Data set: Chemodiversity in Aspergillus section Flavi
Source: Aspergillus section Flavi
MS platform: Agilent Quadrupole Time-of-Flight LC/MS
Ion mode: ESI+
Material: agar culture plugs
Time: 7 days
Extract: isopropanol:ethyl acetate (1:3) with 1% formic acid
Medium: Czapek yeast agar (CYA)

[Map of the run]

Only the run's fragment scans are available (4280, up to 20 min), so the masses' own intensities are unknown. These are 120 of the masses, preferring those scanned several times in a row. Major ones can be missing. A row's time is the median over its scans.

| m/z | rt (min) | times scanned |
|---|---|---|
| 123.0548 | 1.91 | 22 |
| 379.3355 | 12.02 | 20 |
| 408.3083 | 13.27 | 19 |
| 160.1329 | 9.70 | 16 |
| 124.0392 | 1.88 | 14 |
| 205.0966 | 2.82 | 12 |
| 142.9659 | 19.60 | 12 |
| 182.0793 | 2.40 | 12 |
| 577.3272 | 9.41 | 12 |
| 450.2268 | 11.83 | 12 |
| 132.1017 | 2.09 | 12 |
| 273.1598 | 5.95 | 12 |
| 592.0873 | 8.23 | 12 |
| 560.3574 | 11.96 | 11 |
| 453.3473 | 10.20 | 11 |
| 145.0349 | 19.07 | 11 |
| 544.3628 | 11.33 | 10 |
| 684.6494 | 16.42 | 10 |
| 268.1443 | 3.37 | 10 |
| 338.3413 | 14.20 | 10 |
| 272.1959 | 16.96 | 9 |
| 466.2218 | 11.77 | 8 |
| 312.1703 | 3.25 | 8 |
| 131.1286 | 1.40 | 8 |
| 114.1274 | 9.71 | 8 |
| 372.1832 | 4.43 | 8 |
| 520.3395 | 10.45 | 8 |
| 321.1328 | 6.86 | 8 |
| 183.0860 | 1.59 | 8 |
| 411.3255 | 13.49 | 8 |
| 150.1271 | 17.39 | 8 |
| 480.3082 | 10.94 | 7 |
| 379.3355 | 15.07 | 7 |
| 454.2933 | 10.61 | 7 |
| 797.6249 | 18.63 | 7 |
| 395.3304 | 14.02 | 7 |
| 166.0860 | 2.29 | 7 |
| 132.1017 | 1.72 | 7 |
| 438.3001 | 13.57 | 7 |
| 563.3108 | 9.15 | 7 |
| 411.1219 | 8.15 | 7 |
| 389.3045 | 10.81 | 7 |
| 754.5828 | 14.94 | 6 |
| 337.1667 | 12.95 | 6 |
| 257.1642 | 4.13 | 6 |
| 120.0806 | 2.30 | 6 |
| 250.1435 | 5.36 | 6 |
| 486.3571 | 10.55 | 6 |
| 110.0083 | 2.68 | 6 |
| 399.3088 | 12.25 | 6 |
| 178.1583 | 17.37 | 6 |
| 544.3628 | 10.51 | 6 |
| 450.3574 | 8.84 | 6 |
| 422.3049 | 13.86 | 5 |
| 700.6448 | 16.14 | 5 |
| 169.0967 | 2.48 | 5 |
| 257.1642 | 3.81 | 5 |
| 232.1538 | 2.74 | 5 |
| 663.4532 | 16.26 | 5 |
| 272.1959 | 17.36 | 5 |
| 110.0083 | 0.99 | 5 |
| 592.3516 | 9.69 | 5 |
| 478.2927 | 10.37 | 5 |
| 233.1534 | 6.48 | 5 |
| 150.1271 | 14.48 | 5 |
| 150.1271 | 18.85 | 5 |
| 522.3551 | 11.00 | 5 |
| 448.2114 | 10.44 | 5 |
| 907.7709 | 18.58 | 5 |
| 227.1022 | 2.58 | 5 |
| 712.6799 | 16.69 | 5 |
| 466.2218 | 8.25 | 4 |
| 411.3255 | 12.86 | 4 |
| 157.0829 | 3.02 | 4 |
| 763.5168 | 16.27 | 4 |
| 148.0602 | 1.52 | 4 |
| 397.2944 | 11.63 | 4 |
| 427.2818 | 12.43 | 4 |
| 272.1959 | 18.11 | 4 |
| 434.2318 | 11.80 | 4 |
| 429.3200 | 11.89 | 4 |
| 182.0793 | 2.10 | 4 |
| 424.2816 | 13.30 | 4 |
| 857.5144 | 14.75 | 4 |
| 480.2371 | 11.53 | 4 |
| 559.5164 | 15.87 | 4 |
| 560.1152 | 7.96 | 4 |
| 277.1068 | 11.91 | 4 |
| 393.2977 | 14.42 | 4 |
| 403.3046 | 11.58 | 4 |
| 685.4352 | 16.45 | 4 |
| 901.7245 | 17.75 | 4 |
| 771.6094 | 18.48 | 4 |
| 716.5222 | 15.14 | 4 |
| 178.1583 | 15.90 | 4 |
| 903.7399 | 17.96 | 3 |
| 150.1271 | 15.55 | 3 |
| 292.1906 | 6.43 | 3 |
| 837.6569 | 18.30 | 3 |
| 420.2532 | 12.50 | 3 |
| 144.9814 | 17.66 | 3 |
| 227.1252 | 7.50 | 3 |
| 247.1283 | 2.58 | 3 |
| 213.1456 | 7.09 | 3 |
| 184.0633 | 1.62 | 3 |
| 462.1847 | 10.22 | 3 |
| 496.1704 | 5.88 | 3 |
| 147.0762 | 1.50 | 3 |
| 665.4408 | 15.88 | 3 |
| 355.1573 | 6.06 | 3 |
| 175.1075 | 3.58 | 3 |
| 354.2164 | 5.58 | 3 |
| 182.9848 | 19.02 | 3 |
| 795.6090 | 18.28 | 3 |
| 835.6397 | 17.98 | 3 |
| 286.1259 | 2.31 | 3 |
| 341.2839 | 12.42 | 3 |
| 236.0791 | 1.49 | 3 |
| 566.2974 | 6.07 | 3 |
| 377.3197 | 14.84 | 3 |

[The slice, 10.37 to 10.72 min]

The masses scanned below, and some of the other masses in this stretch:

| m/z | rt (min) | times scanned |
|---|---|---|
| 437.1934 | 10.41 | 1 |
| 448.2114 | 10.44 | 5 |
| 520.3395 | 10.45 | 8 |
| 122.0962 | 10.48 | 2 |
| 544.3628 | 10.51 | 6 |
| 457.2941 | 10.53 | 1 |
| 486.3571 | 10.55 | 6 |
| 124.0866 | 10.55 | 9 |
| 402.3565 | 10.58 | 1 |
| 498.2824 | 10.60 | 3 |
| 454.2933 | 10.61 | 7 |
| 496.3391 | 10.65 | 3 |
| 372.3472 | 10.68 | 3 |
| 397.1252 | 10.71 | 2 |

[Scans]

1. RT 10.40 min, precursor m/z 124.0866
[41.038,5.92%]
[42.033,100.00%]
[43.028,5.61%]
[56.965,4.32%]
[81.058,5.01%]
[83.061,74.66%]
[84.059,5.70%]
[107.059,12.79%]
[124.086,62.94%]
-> The ion is C6H10N3+. Estimated probability 1.00.

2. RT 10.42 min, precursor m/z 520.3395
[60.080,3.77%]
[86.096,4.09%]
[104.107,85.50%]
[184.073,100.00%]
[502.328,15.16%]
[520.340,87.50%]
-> lysophosphatidylcholine; LPC 18:2; C26H50NO7P; [M+H]+. The chain is known only by its carbons and double bonds.

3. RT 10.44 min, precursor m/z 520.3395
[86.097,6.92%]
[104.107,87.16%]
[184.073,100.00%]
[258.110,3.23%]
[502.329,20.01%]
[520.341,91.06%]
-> LPC 18:2, C26H50NO7P, [M+H]+; lysophosphatidylcholine by its class-specific fragments.

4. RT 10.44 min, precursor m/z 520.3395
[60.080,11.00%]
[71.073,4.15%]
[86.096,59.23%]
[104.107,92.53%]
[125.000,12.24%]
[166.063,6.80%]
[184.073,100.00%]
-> Fragments are those of a lysophosphatidylcholine. Mass fits LPC 18:2, C26H50NO7P, as [M+H]+. Double-bond position and branching are not determined.

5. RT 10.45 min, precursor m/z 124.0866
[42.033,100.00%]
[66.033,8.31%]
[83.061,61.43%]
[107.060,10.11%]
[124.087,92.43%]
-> The ion is C6H10N3+. Estimated probability 1.00.

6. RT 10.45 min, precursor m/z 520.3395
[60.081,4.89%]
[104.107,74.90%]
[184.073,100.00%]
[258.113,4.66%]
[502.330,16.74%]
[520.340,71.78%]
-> [M+H]+ of LPC 18:2, C26H50NO7P (rule-based lipid annotation).

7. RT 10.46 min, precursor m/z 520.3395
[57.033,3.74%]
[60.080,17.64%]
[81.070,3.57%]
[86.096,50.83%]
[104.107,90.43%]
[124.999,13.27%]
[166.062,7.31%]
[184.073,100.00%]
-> [M+H]+ of LPC 18:2, C26H50NO7P (rule-based lipid annotation).

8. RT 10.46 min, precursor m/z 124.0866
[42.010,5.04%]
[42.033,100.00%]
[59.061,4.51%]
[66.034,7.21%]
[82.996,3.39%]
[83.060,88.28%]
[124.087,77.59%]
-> The ion is C6H10N3+. Estimated probability 0.98.

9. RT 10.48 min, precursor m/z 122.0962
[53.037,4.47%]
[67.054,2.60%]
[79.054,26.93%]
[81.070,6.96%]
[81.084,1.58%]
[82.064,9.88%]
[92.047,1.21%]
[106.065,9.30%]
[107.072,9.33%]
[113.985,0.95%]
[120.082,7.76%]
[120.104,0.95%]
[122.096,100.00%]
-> Likely formula C8H11N ([M+H]+, ion C8H12N+). Estimated probability 0.95. Likely class: Pyridines and derivatives.
Candidates for C8H11N [M+H]+, with the chance of each: 2,4,6-Trimethylpyridine, Cc1cc(C)nc(C)c1 (0.48); 2,3,6-trimethylpyridine, Cc1ccc(C)c(C)n1 (0.06); not listed (0.46)

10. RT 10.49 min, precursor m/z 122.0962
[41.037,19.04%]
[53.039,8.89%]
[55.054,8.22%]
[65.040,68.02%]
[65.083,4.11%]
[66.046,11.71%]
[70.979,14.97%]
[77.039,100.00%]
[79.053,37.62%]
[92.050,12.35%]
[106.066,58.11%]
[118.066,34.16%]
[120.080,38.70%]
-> Likely formula C8H11N ([M+H]+, ion C8H12N+). Estimated probability 0.96. Likely class: Pyridines and derivatives.
Candidates for C8H11N [M+H]+, with the chance of each: 2,4,6-Trimethylpyridine, Cc1cc(C)nc(C)c1 (0.28); 2,3,6-trimethylpyridine, Cc1ccc(C)c(C)n1 (0.06); 2,3,5-Trimethylpyridine, Cc1cnc(C)c(C)c1 (0.04); not listed (0.62)

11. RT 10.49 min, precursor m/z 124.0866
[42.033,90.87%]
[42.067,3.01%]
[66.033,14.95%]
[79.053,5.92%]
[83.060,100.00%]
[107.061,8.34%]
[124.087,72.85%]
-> The ion is C6H10N3+. Estimated probability 1.00.

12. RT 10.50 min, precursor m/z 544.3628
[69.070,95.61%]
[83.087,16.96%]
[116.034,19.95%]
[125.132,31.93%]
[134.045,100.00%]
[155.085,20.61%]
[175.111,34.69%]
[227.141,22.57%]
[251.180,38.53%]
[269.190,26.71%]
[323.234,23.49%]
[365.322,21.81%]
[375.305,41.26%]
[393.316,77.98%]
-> Ion formula probably C32H50NO6+. Estimated probability 0.55.

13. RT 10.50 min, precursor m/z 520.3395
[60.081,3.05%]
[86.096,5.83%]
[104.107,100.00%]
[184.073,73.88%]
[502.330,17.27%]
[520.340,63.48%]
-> LPC 18:2, C26H50NO7P, [M+H]+; lysophosphatidylcholine by its class-specific fragments.

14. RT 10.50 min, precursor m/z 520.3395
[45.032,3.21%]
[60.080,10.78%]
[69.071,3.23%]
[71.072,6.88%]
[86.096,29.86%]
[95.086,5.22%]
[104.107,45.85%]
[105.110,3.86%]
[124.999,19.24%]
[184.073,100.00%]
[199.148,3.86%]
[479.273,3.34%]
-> Level 3: LPC 18:2 | C26H50NO7P | [M+H]+. The chain is known only by its carbons and double bonds.

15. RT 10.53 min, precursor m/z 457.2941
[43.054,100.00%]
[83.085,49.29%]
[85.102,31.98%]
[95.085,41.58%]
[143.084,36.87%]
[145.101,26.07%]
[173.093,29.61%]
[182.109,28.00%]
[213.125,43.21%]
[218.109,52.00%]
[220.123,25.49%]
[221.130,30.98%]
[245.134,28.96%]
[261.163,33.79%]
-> Ion formula probably C28H41O5+. Estimated probability 0.83.

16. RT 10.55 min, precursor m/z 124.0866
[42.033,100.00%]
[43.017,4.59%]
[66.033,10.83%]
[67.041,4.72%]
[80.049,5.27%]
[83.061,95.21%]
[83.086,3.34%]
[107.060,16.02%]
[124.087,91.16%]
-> The ion is C6H10N3+. Estimated probability 1.00.

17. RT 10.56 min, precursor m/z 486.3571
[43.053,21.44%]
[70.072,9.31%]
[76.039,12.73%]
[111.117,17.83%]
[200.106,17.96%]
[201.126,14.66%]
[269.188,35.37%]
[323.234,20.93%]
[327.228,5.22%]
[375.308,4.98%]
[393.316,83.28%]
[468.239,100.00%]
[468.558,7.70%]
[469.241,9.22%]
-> Ion formula probably C30H48NO4+.

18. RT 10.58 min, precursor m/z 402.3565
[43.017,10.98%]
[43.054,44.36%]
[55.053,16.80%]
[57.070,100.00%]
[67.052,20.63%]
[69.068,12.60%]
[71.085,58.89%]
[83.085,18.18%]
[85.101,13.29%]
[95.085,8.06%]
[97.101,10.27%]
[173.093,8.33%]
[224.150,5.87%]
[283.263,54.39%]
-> Ion formula probably C23H48NO4+. Estimated probability 0.84.

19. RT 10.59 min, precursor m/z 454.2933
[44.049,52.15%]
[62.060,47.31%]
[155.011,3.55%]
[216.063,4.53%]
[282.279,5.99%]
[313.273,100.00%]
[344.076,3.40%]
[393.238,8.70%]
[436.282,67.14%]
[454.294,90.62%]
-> Level 3: LPE 16:0 | C21H44NO7P | [M+H]+. Branching and the place of the chain on the backbone are not determined.

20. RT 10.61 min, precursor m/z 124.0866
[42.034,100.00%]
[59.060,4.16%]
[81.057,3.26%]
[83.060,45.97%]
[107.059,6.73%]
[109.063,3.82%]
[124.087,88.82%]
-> The ion is C6H10N3+. Estimated probability 1.00.

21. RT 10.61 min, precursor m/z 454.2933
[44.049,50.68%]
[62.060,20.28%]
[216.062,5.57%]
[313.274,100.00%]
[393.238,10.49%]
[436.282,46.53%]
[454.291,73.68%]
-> [M+H]+ of LPE 16:0, C21H44NO7P (rule-based lipid annotation). The spectrum gives chain length, not branching or attachment site.

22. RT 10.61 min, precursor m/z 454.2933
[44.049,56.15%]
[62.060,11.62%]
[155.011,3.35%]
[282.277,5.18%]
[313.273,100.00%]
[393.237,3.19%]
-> LPE 16:0, C21H44NO7P, [M+H]+; lysophosphatidylethanolamine by its class-specific fragments. The spectrum gives chain length, not branching or attachment site.

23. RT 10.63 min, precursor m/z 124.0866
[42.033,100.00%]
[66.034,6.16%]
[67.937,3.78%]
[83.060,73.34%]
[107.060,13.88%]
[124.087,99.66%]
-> The ion is C6H10N3+. Estimated probability 1.00.

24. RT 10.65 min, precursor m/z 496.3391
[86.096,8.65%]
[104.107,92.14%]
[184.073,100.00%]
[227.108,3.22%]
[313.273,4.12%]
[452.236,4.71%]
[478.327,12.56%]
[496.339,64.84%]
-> LPC 16:0, C24H50NO7P, [M+H]+; lysophosphatidylcholine by its class-specific fragments. Branching and the place of the chain on the backbone are not determined.

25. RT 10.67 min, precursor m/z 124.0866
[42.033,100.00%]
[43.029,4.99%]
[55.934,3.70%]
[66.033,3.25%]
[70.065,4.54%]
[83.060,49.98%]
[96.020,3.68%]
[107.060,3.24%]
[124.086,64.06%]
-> The ion is C6H10N3+. Estimated probability 1.00.

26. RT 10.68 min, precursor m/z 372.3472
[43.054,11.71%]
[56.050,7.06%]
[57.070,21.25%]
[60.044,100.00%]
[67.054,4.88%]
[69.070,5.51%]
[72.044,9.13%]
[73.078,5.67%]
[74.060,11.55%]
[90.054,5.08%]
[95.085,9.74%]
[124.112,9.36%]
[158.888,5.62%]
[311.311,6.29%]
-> Likely formula C22H45NO3 ([M+H]+, ion C22H46NO3+). Estimated probability 0.91.

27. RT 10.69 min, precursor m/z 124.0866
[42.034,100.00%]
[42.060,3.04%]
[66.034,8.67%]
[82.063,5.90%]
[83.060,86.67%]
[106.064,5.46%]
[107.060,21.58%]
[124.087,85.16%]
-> The ion is C6H10N3+. Estimated probability 1.00.

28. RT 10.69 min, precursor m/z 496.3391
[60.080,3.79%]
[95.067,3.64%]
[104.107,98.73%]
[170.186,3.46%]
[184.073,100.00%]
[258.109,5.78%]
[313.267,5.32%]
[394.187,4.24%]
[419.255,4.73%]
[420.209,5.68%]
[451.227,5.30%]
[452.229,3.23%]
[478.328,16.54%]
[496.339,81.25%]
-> LPC 16:0, C24H50NO7P, [M+H]+; lysophosphatidylcholine by its class-specific fragments. The spectrum gives chain length, not branching or attachment site.

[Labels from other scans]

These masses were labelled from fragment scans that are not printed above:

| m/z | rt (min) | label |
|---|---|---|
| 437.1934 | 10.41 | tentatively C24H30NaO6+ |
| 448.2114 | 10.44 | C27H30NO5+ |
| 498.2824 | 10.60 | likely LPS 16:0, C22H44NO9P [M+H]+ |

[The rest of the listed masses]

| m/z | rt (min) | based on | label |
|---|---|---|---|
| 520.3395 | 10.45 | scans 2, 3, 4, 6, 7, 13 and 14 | LPC 18:2, C26H50NO7P [M+H]+ |
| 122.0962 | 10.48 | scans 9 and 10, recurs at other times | probably C8H11N [M+H]+ (perhaps background, or a peak's tail) |
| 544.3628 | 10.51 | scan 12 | tentatively C32H50NO6+ |
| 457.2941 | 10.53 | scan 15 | tentatively C28H41O5+ |
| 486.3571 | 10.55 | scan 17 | tentatively C30H48NO4+ |
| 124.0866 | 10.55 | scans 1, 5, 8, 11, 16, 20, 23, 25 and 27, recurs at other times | C6H10N3+ (perhaps background, or a peak's tail) |
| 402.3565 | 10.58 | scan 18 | tentatively C23H48NO4+ |
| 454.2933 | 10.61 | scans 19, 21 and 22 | LPE 16:0, C21H44NO7P [M+H]+ |
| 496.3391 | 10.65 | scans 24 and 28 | LPC 16:0, C24H50NO7P [M+H]+ |
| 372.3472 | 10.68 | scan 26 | probably C22H45NO3 [M+H]+ |
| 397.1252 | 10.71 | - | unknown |